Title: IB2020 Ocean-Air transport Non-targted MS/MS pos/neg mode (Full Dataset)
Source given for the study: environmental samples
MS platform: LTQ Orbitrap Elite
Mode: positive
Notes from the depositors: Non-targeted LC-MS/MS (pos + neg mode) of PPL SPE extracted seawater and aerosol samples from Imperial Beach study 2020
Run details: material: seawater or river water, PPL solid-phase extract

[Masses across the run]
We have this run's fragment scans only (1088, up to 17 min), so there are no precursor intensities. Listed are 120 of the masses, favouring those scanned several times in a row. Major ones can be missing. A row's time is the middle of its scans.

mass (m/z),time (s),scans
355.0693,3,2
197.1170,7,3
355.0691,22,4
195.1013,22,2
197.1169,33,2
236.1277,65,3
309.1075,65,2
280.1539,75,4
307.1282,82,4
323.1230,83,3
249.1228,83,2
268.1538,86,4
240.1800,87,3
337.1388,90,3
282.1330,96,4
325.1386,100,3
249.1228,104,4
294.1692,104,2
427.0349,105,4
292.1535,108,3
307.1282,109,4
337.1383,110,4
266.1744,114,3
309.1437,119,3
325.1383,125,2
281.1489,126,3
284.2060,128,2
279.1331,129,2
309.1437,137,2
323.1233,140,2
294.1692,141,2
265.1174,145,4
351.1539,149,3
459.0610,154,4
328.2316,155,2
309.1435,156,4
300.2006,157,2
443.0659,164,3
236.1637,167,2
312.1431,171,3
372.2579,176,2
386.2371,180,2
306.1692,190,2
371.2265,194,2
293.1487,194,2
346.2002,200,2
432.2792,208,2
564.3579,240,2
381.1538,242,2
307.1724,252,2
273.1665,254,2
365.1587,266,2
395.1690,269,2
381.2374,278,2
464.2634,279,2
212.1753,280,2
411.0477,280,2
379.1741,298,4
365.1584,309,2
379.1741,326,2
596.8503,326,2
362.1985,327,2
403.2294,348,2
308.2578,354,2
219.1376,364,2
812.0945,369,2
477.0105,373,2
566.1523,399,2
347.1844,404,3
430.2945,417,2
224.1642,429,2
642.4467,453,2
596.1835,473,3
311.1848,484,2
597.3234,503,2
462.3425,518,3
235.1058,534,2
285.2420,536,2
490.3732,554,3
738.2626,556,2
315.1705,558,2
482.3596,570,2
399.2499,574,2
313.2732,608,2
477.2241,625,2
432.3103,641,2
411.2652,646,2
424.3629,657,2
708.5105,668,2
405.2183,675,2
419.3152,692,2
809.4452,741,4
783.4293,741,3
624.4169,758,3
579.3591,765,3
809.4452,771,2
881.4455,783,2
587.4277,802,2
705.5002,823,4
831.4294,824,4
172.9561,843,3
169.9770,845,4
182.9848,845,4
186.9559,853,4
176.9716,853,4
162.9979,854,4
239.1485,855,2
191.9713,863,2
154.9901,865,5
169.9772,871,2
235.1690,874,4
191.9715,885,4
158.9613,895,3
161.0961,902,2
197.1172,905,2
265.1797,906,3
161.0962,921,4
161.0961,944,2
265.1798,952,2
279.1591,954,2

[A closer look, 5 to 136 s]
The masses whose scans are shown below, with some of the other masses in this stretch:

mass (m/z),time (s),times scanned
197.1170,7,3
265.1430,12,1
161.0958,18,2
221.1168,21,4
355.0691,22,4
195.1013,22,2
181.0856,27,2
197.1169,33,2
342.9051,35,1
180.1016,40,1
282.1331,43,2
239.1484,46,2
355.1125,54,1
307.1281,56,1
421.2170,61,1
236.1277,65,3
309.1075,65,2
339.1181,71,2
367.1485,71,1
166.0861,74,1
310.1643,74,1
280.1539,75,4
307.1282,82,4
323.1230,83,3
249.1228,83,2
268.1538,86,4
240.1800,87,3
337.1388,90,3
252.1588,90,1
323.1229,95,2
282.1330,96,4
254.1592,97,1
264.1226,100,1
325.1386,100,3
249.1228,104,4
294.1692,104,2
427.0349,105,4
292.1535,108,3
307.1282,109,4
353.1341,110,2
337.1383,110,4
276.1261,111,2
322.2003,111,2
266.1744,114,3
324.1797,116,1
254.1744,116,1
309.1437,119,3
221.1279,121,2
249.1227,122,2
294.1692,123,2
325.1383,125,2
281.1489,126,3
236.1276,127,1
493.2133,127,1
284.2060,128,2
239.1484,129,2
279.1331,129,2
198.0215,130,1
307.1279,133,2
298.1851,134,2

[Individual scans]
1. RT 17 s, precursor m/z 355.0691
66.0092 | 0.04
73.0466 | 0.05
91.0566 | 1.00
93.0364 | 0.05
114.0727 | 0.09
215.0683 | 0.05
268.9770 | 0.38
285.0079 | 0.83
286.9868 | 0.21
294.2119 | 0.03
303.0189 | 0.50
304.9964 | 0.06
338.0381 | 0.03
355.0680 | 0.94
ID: Reads as siloxane background ion. A better scan would help confirm this. (p = 0.93)

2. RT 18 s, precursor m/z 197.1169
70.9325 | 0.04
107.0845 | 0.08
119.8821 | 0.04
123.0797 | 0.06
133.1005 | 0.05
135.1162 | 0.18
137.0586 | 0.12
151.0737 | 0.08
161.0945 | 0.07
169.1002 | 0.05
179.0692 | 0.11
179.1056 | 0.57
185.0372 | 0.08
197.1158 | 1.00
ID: Likely Loliolide, CC1(C)CC(O)CC2(C)OC(=O)C=C12 or a close isomer (C11H16O3, [M+H]+). (p = 0.80).
Candidates for C11H16O3 [M+H]+, with the chance of each:
- Loliolide, CC1(C)CC(O)CC2(C)OC(=O)C=C12, p=0.45
- not listed, p=0.55
Peak formulas, by exact mass:
- 107.0845 C8H11+
- 123.0797 C8H11O+
- 133.1005 C10H13+
- 135.1162 C10H15+
- 137.0586 C8H9O2+
- 151.0737 C9H11O2+
- 161.0945 C11H13O+
- 179.1056 C11H15O2+
- 197.1158 C11H17O3+ (precursor)

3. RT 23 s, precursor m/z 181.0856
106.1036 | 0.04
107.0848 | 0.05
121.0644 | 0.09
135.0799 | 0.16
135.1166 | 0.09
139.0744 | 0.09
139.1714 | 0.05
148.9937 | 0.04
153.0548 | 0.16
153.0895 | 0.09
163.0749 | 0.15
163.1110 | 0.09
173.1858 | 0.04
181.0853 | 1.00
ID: Ion C10H13O3+, likely [M+H]+ of C10H12O3; structure open. A better scan would help confirm this. (p = 0.74).
Candidates for C10H12O3 [M+H]+, with the chance of each:
- Anisyl acetate, COc1ccc(COC(C)=O)cc1, p=0.20
- COc1ccc(CCC(=O)O)cc1, p=0.03
- not listed, p=0.77
Peak formulas, by exact mass:
- 107.0848 C8H11+
- 121.0644 C8H9O+
- 135.0799 C9H11O+
- 139.0744 C8H11O2+
- 153.0895 C9H13O2+
- 163.0749 C10H11O2+
- 181.0853 C10H13O3+ (precursor)

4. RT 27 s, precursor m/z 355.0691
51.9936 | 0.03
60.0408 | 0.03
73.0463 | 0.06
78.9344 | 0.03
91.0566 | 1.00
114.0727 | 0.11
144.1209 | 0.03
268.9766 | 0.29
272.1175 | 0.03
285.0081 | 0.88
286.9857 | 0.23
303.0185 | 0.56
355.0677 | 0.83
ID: Reads as siloxane background ion. A better scan would help confirm this. (p = 0.93)

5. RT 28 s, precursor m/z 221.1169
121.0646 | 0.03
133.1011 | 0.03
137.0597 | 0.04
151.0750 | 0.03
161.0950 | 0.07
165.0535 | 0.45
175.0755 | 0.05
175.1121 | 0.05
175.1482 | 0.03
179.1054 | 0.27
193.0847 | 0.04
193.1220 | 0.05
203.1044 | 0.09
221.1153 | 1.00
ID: Ion C13H17O3+, likely [M+H]+ of C13H16O3; structure open. (p = 0.79).
Peak formulas, by exact mass:
- 121.0646 C8H9O+
- 133.1011 C10H13+
- 137.0597 C8H9O2+
- 151.0750 C9H11O2+
- 161.0950 C11H13O+
- 165.0535 C9H9O3+
- 179.1054 C11H15O2+
- 193.0847 C11H13O3+
- 193.1220 C12H17O2+
- 221.1153 C13H17O3+ (precursor)

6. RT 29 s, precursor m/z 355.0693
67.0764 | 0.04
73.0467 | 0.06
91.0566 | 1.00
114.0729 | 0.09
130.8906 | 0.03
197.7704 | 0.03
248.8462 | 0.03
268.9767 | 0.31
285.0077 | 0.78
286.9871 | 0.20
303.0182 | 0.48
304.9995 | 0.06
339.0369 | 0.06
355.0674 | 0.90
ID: Reads as siloxane background ion. A better scan would help confirm this. (p = 0.93)

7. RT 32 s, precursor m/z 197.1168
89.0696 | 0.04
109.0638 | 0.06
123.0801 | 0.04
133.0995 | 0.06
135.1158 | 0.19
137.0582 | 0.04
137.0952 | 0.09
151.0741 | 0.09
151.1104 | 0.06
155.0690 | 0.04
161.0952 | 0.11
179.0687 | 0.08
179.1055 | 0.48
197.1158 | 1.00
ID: Likely Loliolide, CC1(C)CC(O)CC2(C)OC(=O)C=C12 or a close isomer (C11H16O3, [M+H]+). (p = 0.81). Class: Benzofurans.
Candidates for C11H16O3 [M+H]+, with the chance of each:
- Loliolide, CC1(C)CC(O)CC2(C)OC(=O)C=C12, p=0.42
- not listed, p=0.58
Peak formulas, by exact mass:
- 109.0638 C7H9O+
- 123.0801 C8H11O+
- 133.0995 C10H13+
- 135.1158 C10H15+
- 137.0582 C8H9O2+
- 137.0952 C9H13O+
- 151.0741 C9H11O2+
- 151.1104 C10H15O+
- 155.0690 C8H11O3+
- 161.0952 C11H13O+
- 179.1055 C11H15O2+
- 197.1158 C11H17O3+ (precursor)

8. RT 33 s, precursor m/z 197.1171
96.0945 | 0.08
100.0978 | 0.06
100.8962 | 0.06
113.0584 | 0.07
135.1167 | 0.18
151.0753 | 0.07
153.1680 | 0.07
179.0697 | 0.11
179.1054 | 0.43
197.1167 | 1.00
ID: [M+H]+ of C11H16O3; best candidate, uncertain: Loliolide, CC1(C)CC(O)CC2(C)OC(=O)C=C12. (p = 0.61).
Candidates for C11H16O3 [M+H]+, with the chance of each:
- Loliolide, CC1(C)CC(O)CC2(C)OC(=O)C=C12, p=0.61
- 9-methyl-9-prop-2-enyl-1,4-dioxaspiro[4.4]nonan-8-one, C=CCC1(C)C(=O)CCC12OCCO2, p=0.10
- 6,6-dimethyl-8-methylidene-1,4-dioxaspiro[4.5]decan-7-one, C=C1CCC2(OCCO2)C(C)(C)C1=O, p=0.03
- not listed, p=0.26
Peak formulas, by exact mass:
- 113.0584 C6H9O2+
- 135.1167 C10H15+
- 151.0753 C9H11O2+
- 179.1054 C11H15O2+
- 197.1167 C11H17O3+ (precursor)

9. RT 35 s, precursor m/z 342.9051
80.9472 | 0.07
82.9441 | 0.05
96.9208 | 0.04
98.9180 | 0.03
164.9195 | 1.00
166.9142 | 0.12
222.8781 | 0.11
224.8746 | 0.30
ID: Reads as inorganic or metal-containing ion. (p = 0.80)

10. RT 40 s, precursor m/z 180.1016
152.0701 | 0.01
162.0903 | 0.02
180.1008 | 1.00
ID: Ion C10H14NO2+, likely [M+H]+ of C10H13NO2; structure open. A better scan would help confirm this. (p = 0.87).
Candidates for C10H13NO2 [M+H]+, with the chance of each:
- fusaric acid, CCCCc1ccc(C(=O)O)nc1, p=0.09
- 3-(5-ethyl-2-pyridinyl)propanoic acid, CCc1ccc(CCC(=O)O)nc1, p=0.04
- not listed, p=0.87
Peak formulas, by exact mass:
- 152.0701 C8H10NO2+
- 162.0903 C10H12NO+
- 180.1008 C10H14NO2+ (precursor)

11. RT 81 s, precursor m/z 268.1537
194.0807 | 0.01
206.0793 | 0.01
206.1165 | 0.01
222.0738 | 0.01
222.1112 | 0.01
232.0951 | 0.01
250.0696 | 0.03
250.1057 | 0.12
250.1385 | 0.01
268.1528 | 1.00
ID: Ion formula probably C14H22NO4+. Another ion of the same compound would help confirm this.

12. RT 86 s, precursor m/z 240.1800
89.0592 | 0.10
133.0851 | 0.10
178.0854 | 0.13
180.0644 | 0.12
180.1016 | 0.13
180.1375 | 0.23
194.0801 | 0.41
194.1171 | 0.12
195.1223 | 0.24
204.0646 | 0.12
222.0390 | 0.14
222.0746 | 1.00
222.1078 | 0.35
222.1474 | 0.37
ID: Composition C10H26NO5+; not identified further. A better scan would help confirm this.

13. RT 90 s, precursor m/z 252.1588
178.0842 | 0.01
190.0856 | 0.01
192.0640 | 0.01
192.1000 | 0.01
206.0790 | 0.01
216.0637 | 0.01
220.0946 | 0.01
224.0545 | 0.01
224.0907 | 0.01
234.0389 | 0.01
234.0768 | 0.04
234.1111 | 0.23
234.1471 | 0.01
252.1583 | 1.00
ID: Ion formula probably C14H22NO3+. Another ion of the same compound would help confirm this.

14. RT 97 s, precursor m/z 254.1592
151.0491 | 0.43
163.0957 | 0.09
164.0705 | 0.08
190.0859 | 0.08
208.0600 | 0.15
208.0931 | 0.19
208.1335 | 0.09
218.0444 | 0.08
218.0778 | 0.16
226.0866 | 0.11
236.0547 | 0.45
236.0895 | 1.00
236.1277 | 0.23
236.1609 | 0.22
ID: Composition C10H24NO6+; not identified further. A better scan would help confirm this.

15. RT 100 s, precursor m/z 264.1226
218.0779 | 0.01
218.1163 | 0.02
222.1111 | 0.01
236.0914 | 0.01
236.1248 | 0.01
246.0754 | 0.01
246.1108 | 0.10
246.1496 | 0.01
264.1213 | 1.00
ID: Ion C14H18NO4+, likely [M+H]+ of C14H17NO4; structure open. (p = 0.72).
Peak formulas, by exact mass:
- 218.1163 C13H16NO2+
- 222.1111 C12H16NO3+
- 246.1108 C14H16NO3+
- 264.1213 C14H18NO4+ (precursor)

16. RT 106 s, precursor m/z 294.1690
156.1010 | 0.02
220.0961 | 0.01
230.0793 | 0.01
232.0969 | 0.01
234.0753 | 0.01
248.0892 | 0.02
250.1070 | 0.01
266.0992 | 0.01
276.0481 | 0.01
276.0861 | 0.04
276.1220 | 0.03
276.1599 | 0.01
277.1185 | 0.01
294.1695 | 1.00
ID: Reads as metal adduct ion. A better scan would help confirm this. (p = 0.68)

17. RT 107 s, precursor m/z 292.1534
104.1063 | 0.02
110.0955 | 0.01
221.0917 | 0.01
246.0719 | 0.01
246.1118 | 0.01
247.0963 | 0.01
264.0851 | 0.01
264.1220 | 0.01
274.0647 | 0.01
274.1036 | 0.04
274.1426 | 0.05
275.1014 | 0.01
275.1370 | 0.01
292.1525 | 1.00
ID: Ion formula probably C16H22NO4+. (p = 0.59).
Peak formulas, by exact mass:
- 104.1063 C5H14NO+
- 110.0955 C7H12N+
- 246.1118 C14H16NO3+
- 264.1220 C14H18NO4+
- 274.1426 C16H20NO3+
- 292.1525 C16H22NO4+ (precursor)

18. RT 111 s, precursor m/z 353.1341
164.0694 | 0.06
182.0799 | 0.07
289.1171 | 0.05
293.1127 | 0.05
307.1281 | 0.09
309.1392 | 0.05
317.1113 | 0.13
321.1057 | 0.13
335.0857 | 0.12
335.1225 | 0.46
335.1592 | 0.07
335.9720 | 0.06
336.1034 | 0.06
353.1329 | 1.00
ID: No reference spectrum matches. Candidate ion formulas, none certain: C16H21N2O7+ 0.88. Top candidate: [M+H]+ of C16H20N2O7. Under C16H21N2O7+: peaks explained: 335.1225 C16H19N2O6+, 321.1057 C15H17N2O6+, 317.1113 C16H17N2O5+, 307.1281 C15H19N2O5+, 289.1171 C15H17N2O4+, 182.0799 C9H12NO3+, 164.0694 C9H10NO2+. Mass differences fit H2O to 335.1225, CH4O to 321.1057, 2 H2O to 317.1113, CH2O2 to 307.1281.

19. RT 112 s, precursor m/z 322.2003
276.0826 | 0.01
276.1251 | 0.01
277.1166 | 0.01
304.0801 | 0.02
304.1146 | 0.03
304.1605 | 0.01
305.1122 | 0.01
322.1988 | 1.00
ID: Ion formula probably C18H28NO4+. A better scan would help confirm this.

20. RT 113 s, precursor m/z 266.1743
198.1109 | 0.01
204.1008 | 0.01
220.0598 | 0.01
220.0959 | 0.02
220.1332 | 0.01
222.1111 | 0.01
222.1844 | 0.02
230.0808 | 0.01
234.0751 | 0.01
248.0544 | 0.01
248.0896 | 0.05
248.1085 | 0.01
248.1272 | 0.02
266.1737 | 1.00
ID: Ion formula probably C15H24NO3+. A better scan would help confirm this.

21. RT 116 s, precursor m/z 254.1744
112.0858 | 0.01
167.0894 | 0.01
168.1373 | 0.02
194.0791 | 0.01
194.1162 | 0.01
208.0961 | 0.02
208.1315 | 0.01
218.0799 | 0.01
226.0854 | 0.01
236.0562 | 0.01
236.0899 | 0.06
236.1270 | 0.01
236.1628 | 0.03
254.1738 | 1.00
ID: Ion formula probably C14H24NO3+. This spectrum alone may not be enough to confirm it.

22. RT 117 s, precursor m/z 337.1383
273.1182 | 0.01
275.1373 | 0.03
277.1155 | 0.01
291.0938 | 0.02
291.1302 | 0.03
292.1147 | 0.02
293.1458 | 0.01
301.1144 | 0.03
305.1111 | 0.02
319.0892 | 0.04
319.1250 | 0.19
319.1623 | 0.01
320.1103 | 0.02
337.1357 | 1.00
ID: Ion formula probably C16H21N2O6+. A better scan would help confirm this.

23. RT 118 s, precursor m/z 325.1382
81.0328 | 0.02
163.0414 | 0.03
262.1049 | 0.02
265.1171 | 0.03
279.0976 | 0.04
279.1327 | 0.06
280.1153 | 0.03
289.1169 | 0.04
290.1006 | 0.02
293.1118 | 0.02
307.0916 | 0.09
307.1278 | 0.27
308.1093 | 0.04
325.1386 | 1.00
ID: Ion C15H21N2O6+, likely [M+H]+ of C15H20N2O6; structure open. (p = 0.79).
Peak formulas, by exact mass:
- 81.0328 C5H5O+
- 262.1049 C14H16NO4+
- 265.1171 C13H17N2O4+
- 279.1327 C14H19N2O4+
- 280.1153 C14H18NO5+
- 289.1169 C15H17N2O4+
- 290.1006 C15H16NO5+
- 293.1118 C14H17N2O5+
- 307.1278 C15H19N2O5+
- 325.1386 C15H21N2O6+ (precursor)

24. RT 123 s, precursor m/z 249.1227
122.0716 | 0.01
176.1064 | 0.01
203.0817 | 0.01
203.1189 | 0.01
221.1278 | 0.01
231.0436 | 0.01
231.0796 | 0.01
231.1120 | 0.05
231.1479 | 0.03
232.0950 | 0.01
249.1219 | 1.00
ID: Ion C13H17N2O3+, likely [M+H]+ of C13H16N2O3; structure open. (p = 0.70).
Peak formulas, by exact mass:
- 122.0716 C8H10O+•
- 176.1064 C11H14NO+
- 221.1278 C12H17N2O2+
- 231.1120 C13H15N2O2+
- 232.0950 C13H14NO3+
- 249.1219 C13H17N2O3+ (precursor)

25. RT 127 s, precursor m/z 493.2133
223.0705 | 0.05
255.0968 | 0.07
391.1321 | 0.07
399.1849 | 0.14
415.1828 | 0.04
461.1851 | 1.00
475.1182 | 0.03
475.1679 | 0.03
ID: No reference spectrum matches. Candidate ion formulas, none certain: C19H33N4O11+ 0.33. Mass differences fit CH4O to 461.1851.

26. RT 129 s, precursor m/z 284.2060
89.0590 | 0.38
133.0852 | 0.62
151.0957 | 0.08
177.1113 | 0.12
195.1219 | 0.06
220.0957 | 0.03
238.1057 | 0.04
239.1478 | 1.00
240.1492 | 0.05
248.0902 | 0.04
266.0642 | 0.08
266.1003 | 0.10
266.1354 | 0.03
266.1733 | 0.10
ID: Ion C12H30NO6+, likely [M+NH4]+ of C12H26O6; structure open. (p = 0.89). Class: Organooxygen compounds.
Candidates for C12H26O6 [M+NH4]+, with the chance of each:
- 3,6,9,12,15-Pentaoxaheptadecan-1-ol, CCOCCOCCOCCOCCOCCO, p=0.51
- not listed, p=0.49
Peak formulas, by exact mass:
- 89.0590 C4H9O2+
- 133.0852 C6H13O3+
- 151.0957 C6H15O4+
- 195.1219 C8H19O5+
- 239.1478 C10H23O6+

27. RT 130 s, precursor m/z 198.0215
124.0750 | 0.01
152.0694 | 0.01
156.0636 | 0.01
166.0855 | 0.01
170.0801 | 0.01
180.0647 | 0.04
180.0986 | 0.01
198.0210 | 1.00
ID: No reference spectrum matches. Formula: undetermined.

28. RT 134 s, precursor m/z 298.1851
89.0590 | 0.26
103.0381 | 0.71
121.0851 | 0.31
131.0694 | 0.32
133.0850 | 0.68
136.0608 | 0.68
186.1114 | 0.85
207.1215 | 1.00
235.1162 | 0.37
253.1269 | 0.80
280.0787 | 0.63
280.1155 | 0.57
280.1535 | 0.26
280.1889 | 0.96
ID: Composition C12H28NO7+; not identified further. A better scan would help confirm this. (p = 0.91).
Peak formulas, by exact mass:
- 89.0590 C4H9O2+
- 103.0381 C4H7O3+
- 121.0851 C5H13O3+
- 131.0694 C6H11O3+
- 133.0850 C6H13O3+
- 186.1114 C9H16NO3+
- 207.1215 C9H19O5+
- 235.1162 C10H19O6+
- 253.1269 C10H21O7+

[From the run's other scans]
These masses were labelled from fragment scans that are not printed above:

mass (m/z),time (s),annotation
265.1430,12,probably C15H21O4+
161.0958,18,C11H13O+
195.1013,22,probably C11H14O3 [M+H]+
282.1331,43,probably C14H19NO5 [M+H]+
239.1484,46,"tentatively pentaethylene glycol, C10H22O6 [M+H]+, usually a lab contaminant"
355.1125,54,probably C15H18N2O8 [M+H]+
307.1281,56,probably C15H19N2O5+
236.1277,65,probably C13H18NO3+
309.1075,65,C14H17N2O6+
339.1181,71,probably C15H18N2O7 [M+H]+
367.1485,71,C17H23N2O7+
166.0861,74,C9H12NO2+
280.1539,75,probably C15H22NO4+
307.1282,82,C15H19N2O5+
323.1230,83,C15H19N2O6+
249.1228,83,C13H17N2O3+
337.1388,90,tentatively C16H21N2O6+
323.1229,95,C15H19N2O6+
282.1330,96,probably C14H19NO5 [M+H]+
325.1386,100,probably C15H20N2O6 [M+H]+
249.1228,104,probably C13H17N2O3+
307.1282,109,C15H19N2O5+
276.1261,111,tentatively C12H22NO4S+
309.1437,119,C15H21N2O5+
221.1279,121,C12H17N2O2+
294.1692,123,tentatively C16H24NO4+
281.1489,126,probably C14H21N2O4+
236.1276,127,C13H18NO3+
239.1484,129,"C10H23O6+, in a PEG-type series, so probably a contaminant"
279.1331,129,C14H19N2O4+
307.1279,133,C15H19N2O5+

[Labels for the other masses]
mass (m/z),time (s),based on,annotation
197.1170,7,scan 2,"likely Loliolide or an isomer, C11H16O3 [M+H]+"
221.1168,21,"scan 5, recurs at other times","probably C13H16O3 [M+H]+ (perhaps background, or a peak's tail)"
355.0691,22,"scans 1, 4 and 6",probably a siloxane background ion
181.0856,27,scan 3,probably C10H12O3 [M+H]+
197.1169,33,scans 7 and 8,"likely Loliolide or an isomer, C11H16O3 [M+H]+"
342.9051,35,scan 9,probably an inorganic or metal-containing ion
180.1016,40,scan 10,probably C10H13NO2 [M+H]+
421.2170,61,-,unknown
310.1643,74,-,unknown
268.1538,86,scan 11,tentatively C14H22NO4+
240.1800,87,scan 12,probably C10H26NO5+
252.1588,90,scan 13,tentatively C14H22NO3+
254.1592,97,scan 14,probably C10H24NO6+
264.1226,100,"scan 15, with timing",probably [M+H-H2O]+ of the molecule that gives 282.1330 (C14H19NO5)
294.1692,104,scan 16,probably a metal adduct ion
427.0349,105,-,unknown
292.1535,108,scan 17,tentatively C16H22NO4+
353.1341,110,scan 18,unknown
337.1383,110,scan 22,tentatively C16H21N2O6+
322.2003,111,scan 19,tentatively C18H28NO4+
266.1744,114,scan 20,tentatively C15H24NO3+
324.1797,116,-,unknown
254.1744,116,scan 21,tentatively C14H24NO3+
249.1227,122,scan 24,probably C13H16N2O3 [M+H]+
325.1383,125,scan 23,probably C15H20N2O6 [M+H]+
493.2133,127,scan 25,unknown
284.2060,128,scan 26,"probably C12H26O6 [M+NH4]+, in a PEG-type series, so probably a contaminant"
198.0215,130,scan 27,unknown
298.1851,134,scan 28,probably C12H28NO7+

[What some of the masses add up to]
- At 96 s, 2 masses probably come from one molecule, C14H19NO5: 282.1330 [M+H]+ and 264.1226 [M+H-H2O]+.